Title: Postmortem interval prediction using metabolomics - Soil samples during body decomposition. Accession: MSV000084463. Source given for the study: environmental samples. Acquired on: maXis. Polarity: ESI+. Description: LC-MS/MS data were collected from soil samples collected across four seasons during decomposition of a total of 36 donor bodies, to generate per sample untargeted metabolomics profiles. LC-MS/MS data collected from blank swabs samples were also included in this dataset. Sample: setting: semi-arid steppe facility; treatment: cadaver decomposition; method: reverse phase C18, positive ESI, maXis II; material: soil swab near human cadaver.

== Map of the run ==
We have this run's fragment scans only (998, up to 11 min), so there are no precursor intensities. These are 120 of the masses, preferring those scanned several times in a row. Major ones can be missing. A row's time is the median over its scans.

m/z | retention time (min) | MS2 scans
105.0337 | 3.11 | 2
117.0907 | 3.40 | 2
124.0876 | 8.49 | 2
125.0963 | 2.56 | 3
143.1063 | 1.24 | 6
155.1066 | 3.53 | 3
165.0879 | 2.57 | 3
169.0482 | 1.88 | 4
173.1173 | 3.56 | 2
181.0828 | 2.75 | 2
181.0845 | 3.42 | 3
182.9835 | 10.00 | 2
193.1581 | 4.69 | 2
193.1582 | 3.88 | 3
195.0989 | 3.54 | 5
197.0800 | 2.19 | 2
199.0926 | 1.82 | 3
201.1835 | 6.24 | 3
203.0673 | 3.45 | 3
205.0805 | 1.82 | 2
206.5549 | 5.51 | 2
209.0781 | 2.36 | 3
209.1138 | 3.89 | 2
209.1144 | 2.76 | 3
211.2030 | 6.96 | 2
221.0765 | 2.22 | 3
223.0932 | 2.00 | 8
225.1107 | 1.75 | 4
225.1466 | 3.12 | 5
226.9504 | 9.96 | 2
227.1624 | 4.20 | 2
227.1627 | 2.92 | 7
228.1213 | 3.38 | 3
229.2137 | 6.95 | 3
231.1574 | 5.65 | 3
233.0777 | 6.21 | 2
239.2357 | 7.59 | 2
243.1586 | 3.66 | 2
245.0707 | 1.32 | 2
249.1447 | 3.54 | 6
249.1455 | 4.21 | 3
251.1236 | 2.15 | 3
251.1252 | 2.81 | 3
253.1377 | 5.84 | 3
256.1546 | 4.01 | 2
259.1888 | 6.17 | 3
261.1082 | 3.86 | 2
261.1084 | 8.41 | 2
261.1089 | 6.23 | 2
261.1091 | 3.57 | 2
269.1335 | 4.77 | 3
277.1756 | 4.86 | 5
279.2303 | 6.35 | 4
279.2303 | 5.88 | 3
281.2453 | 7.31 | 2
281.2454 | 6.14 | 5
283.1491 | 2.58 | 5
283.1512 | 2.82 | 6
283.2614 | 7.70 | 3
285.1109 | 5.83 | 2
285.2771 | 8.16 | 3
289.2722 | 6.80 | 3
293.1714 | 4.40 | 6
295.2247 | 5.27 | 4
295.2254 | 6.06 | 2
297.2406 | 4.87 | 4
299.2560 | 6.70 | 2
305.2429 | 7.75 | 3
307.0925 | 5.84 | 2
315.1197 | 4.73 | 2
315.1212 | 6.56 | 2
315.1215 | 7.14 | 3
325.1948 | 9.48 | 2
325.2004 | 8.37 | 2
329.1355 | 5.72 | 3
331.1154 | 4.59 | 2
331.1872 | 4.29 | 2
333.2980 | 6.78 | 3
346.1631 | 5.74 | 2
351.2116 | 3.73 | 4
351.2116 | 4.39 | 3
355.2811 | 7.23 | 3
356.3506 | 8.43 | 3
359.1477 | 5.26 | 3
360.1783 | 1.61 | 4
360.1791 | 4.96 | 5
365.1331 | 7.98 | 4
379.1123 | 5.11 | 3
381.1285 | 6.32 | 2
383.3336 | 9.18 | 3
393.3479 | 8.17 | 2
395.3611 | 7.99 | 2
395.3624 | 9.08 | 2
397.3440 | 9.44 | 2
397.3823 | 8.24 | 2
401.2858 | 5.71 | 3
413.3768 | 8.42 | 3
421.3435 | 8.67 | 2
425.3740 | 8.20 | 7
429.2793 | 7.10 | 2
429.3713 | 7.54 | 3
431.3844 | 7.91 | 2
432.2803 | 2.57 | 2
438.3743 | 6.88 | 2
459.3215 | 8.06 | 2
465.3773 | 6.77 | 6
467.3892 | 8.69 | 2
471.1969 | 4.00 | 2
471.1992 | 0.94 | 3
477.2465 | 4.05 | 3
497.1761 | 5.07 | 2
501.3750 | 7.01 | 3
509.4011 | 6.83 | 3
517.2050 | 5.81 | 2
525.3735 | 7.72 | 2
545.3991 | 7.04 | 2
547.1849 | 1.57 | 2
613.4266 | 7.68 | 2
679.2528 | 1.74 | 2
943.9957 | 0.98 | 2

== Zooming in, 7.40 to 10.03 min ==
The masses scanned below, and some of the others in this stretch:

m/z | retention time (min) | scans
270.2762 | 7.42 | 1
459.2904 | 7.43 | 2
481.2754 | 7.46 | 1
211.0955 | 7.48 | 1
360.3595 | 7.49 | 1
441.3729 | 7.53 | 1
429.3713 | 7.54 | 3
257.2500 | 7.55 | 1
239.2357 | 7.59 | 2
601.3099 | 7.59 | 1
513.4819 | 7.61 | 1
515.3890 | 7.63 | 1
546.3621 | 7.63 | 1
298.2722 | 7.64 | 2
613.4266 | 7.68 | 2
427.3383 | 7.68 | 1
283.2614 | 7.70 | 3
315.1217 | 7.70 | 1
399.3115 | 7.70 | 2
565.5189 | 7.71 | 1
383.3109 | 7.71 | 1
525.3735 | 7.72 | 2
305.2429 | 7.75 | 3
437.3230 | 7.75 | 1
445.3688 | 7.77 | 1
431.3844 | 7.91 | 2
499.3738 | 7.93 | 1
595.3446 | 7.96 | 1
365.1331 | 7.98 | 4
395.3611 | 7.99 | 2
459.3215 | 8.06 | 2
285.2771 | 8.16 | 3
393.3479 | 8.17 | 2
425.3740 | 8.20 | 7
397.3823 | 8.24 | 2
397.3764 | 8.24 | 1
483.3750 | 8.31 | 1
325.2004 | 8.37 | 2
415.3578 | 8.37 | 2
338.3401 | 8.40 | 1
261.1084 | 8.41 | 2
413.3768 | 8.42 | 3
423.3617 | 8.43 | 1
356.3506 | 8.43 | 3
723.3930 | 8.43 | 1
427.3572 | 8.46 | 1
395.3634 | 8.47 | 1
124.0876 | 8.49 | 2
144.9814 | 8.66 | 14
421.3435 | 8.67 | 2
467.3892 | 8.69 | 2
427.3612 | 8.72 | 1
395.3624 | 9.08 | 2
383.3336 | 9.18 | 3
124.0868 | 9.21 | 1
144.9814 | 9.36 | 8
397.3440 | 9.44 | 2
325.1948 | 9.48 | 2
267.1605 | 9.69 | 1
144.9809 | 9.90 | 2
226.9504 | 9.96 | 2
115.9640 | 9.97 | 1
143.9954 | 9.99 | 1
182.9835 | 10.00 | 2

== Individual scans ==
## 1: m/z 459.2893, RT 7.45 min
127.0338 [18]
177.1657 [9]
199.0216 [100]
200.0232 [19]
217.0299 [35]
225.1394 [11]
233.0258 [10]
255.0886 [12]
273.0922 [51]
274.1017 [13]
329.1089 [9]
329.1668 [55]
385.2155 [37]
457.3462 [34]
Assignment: Ion formula C24H43O8+; adduct and structure open. A better scan would help confirm this. Some main peaks are unassigned, so the spectrum may be mixed.

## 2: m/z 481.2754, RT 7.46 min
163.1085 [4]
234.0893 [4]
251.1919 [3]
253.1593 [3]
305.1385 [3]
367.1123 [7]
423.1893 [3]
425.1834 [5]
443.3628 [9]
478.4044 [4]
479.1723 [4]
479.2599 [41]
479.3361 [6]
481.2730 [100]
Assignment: Ion formula C24H42NaO8+; adduct and structure open. This ion alone may not settle the call.

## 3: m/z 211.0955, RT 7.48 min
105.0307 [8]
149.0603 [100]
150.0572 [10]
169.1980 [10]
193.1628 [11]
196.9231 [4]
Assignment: [M+H]+ of C11H14O4, probably 2-(2-Hydroxyethoxy)ethyl benzoate, O=C(OCCOCCO)c1ccccc1.
Peak assignments: 149.0603 C9H9O2+ (*CCOC(=O)c1ccccc1)
Chance of each structure for C11H14O4 [M+H]+: 2-(2-Hydroxyethoxy)ethyl benzoate, O=C(OCCOCCO)c1ccccc1: 0.70; none of these: 0.30

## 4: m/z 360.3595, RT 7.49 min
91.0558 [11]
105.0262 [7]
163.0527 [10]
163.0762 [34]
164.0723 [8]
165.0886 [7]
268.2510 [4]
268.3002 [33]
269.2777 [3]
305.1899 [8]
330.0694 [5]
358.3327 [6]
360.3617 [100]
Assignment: Ion formula probably C25H46N+.

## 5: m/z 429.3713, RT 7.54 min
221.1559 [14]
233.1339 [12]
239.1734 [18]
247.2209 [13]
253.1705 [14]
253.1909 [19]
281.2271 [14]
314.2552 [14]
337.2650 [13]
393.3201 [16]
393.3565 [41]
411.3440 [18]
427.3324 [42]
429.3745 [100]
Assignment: Ion formula probably C29H49O2+. A better scan would help confirm this. Some main peaks are unassigned, so the spectrum may be mixed.

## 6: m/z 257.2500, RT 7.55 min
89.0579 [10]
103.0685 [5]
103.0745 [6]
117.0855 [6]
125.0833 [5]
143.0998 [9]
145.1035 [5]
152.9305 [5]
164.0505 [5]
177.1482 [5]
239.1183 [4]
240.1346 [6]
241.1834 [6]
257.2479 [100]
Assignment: Ion formula probably C16H33O2+. A better scan would help confirm this.

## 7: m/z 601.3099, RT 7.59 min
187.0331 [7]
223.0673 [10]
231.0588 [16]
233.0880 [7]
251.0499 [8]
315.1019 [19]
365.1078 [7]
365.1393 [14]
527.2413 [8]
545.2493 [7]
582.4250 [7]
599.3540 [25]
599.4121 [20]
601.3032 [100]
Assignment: Ion formula probably C28H51NaO10P+. A better scan would help confirm this.

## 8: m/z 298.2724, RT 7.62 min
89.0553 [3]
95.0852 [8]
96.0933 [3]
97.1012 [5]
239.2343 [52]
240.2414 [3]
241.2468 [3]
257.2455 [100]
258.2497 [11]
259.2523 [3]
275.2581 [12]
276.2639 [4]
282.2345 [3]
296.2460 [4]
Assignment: Ion formula C18H36NO2+; adduct and structure open.
Peak assignments: 95.0852 C7H11+; 97.1012 C7H13+; 239.2343 C16H31O+ (C2H5NO lost); 257.2455 C16H33O2+ (C2H3N lost)

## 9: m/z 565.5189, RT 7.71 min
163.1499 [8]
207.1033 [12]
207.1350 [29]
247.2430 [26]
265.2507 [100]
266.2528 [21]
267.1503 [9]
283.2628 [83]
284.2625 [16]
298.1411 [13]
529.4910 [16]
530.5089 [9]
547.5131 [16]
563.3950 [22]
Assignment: Ion formula C36H69O4+; adduct and structure open.
Peak assignments: 163.1499 C12H19+; 247.2430 C18H31+; 265.2507 C18H33O+; 283.2628 C18H35O2+; 547.5131 C36H67O3+ (H2O lost)

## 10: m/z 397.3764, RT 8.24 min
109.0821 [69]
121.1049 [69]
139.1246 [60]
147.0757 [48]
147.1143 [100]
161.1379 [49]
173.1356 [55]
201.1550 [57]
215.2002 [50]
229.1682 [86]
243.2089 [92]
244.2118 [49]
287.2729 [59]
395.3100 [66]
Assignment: Small ions: 139.1246 C8H15N2+. No formula scored well. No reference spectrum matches.

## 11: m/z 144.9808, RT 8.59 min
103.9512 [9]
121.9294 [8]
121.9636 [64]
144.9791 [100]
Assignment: Likely inorganic or metal-containing ion.

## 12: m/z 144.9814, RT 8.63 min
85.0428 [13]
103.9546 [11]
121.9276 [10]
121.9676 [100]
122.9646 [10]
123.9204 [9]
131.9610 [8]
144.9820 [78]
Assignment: Ion formula probably C5H2N2NaS+. A better scan would help confirm this. Some main peaks are unassigned, so the spectrum may be mixed.

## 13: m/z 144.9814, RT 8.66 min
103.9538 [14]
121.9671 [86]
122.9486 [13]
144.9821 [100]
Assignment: Ion formula probably C2H7ClO3P+. Some main peaks are unassigned, so the spectrum may be mixed.

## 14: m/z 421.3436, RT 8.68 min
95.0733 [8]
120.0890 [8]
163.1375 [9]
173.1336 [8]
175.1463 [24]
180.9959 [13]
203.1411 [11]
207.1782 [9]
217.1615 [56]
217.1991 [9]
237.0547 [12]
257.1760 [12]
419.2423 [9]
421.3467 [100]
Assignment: Ion formula probably C30H45O+. A better scan would help confirm this.

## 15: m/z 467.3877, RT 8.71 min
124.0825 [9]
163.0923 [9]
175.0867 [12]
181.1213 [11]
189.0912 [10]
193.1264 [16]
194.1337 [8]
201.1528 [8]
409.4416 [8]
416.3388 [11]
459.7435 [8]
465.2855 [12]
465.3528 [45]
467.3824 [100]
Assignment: Ion formula probably C30H52NaO2+. This ion alone may not settle the call.

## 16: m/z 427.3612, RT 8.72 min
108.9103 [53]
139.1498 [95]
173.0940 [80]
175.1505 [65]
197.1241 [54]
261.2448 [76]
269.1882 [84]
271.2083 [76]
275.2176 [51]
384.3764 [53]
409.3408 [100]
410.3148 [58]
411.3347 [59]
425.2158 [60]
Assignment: Ion formula probably C29H47O2+. A better scan would help confirm this.

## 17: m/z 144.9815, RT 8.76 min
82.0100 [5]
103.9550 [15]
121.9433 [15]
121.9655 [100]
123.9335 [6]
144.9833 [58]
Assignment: Ion formula C5H2N2NaS+; adduct and structure open. A better scan would help confirm this. Some main peaks are unassigned, so the spectrum may be mixed.

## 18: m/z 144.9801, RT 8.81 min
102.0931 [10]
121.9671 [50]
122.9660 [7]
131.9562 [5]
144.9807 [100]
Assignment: Ion formula probably C2H7ClO3P+. A better scan would help confirm this.

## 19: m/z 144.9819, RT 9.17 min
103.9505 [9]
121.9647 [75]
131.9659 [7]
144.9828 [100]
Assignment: Ion formula probably C5H2N2NaS+. A better scan would help confirm this.

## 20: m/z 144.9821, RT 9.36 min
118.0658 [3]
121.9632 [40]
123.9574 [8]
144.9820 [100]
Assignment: Ion formula C5H2N2NaS+; adduct and structure open. A better scan would help confirm this.

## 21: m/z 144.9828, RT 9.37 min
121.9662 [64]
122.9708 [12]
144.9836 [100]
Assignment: Ion formula probably C5H2N2NaS+. A better scan would help confirm this.

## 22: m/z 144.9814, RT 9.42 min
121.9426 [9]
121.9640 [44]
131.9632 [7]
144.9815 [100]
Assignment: Ion formula probably C2H7ClO3P+.

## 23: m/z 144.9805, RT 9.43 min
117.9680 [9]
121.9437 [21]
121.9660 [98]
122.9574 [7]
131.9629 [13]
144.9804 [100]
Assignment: Likely inorganic or metal-containing ion. A better scan would help confirm this.

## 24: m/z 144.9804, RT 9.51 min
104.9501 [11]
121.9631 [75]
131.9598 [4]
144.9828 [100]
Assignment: Likely inorganic or metal-containing ion. A better scan would help confirm this.

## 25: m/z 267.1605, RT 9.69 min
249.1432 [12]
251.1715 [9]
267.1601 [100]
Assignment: Ion formula probably C15H23O4+. A better scan would help confirm this.

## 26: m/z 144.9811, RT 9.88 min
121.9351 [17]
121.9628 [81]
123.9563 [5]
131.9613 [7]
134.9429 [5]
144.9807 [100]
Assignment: Likely inorganic or metal-containing ion.

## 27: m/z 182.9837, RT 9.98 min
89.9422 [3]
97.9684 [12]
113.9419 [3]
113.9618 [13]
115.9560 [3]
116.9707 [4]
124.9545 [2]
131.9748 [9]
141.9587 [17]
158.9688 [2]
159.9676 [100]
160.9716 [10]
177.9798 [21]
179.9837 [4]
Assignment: Likely inorganic or metal-containing ion.

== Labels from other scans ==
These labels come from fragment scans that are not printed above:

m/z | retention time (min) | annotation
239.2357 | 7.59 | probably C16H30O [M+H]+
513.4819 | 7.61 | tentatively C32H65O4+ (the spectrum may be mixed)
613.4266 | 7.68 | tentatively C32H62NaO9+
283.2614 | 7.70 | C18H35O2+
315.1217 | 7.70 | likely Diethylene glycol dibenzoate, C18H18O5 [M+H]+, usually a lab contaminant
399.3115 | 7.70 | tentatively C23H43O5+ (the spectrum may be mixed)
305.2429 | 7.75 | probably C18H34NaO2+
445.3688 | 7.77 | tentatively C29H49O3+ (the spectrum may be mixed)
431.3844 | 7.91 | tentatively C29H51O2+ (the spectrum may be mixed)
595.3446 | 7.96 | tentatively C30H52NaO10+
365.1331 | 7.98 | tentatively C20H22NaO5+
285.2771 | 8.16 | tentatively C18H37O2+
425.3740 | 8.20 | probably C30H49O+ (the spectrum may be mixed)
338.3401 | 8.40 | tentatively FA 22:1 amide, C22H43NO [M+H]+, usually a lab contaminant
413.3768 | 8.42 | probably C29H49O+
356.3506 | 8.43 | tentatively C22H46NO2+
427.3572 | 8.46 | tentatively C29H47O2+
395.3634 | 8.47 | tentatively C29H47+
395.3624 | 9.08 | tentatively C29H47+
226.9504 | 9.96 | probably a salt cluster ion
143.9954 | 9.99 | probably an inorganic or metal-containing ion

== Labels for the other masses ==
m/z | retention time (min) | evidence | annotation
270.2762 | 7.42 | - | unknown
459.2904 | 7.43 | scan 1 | probably C24H43O8+ (the spectrum may be mixed)
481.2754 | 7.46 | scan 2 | probably C24H42NaO8+
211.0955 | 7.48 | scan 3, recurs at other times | likely 2-(2-Hydroxyethoxy)ethyl benzoate, C11H14O4 [M+H]+, usually a lab contaminant (perhaps background, or a peak's tail)
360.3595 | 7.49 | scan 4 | tentatively C25H46N+
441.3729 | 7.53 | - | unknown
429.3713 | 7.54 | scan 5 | tentatively C29H49O2+ (the spectrum may be mixed)
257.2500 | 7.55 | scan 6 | tentatively C16H33O2+
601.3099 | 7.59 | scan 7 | tentatively C28H51NaO10P+
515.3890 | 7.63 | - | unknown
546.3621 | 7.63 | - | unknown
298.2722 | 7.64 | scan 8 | C18H36NO2+
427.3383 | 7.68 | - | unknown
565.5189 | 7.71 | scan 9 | C36H69O4+
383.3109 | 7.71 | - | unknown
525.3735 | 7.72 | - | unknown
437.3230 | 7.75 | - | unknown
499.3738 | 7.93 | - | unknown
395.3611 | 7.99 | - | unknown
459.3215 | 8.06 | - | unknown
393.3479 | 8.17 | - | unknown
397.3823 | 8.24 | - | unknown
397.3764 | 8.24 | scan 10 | unknown
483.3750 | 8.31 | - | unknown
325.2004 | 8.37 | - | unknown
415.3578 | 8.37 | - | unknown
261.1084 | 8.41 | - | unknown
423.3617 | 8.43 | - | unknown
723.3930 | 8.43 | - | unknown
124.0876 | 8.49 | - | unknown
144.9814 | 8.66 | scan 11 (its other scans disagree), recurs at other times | probably an inorganic or metal-containing ion (perhaps background, or a peak's tail)
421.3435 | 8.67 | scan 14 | tentatively C30H45O+
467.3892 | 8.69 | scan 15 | tentatively C30H52NaO2+
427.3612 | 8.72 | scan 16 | tentatively C29H47O2+
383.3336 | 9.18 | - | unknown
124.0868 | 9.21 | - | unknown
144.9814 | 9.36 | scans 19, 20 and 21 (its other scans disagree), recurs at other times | tentatively C5H2N2NaS+ (perhaps background, or a peak's tail)
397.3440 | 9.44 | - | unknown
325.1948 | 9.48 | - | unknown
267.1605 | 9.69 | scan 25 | tentatively C15H23O4+
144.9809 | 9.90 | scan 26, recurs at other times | probably an inorganic or metal-containing ion (perhaps background, or a peak's tail)
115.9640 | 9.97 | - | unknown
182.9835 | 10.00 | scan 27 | probably an inorganic or metal-containing ion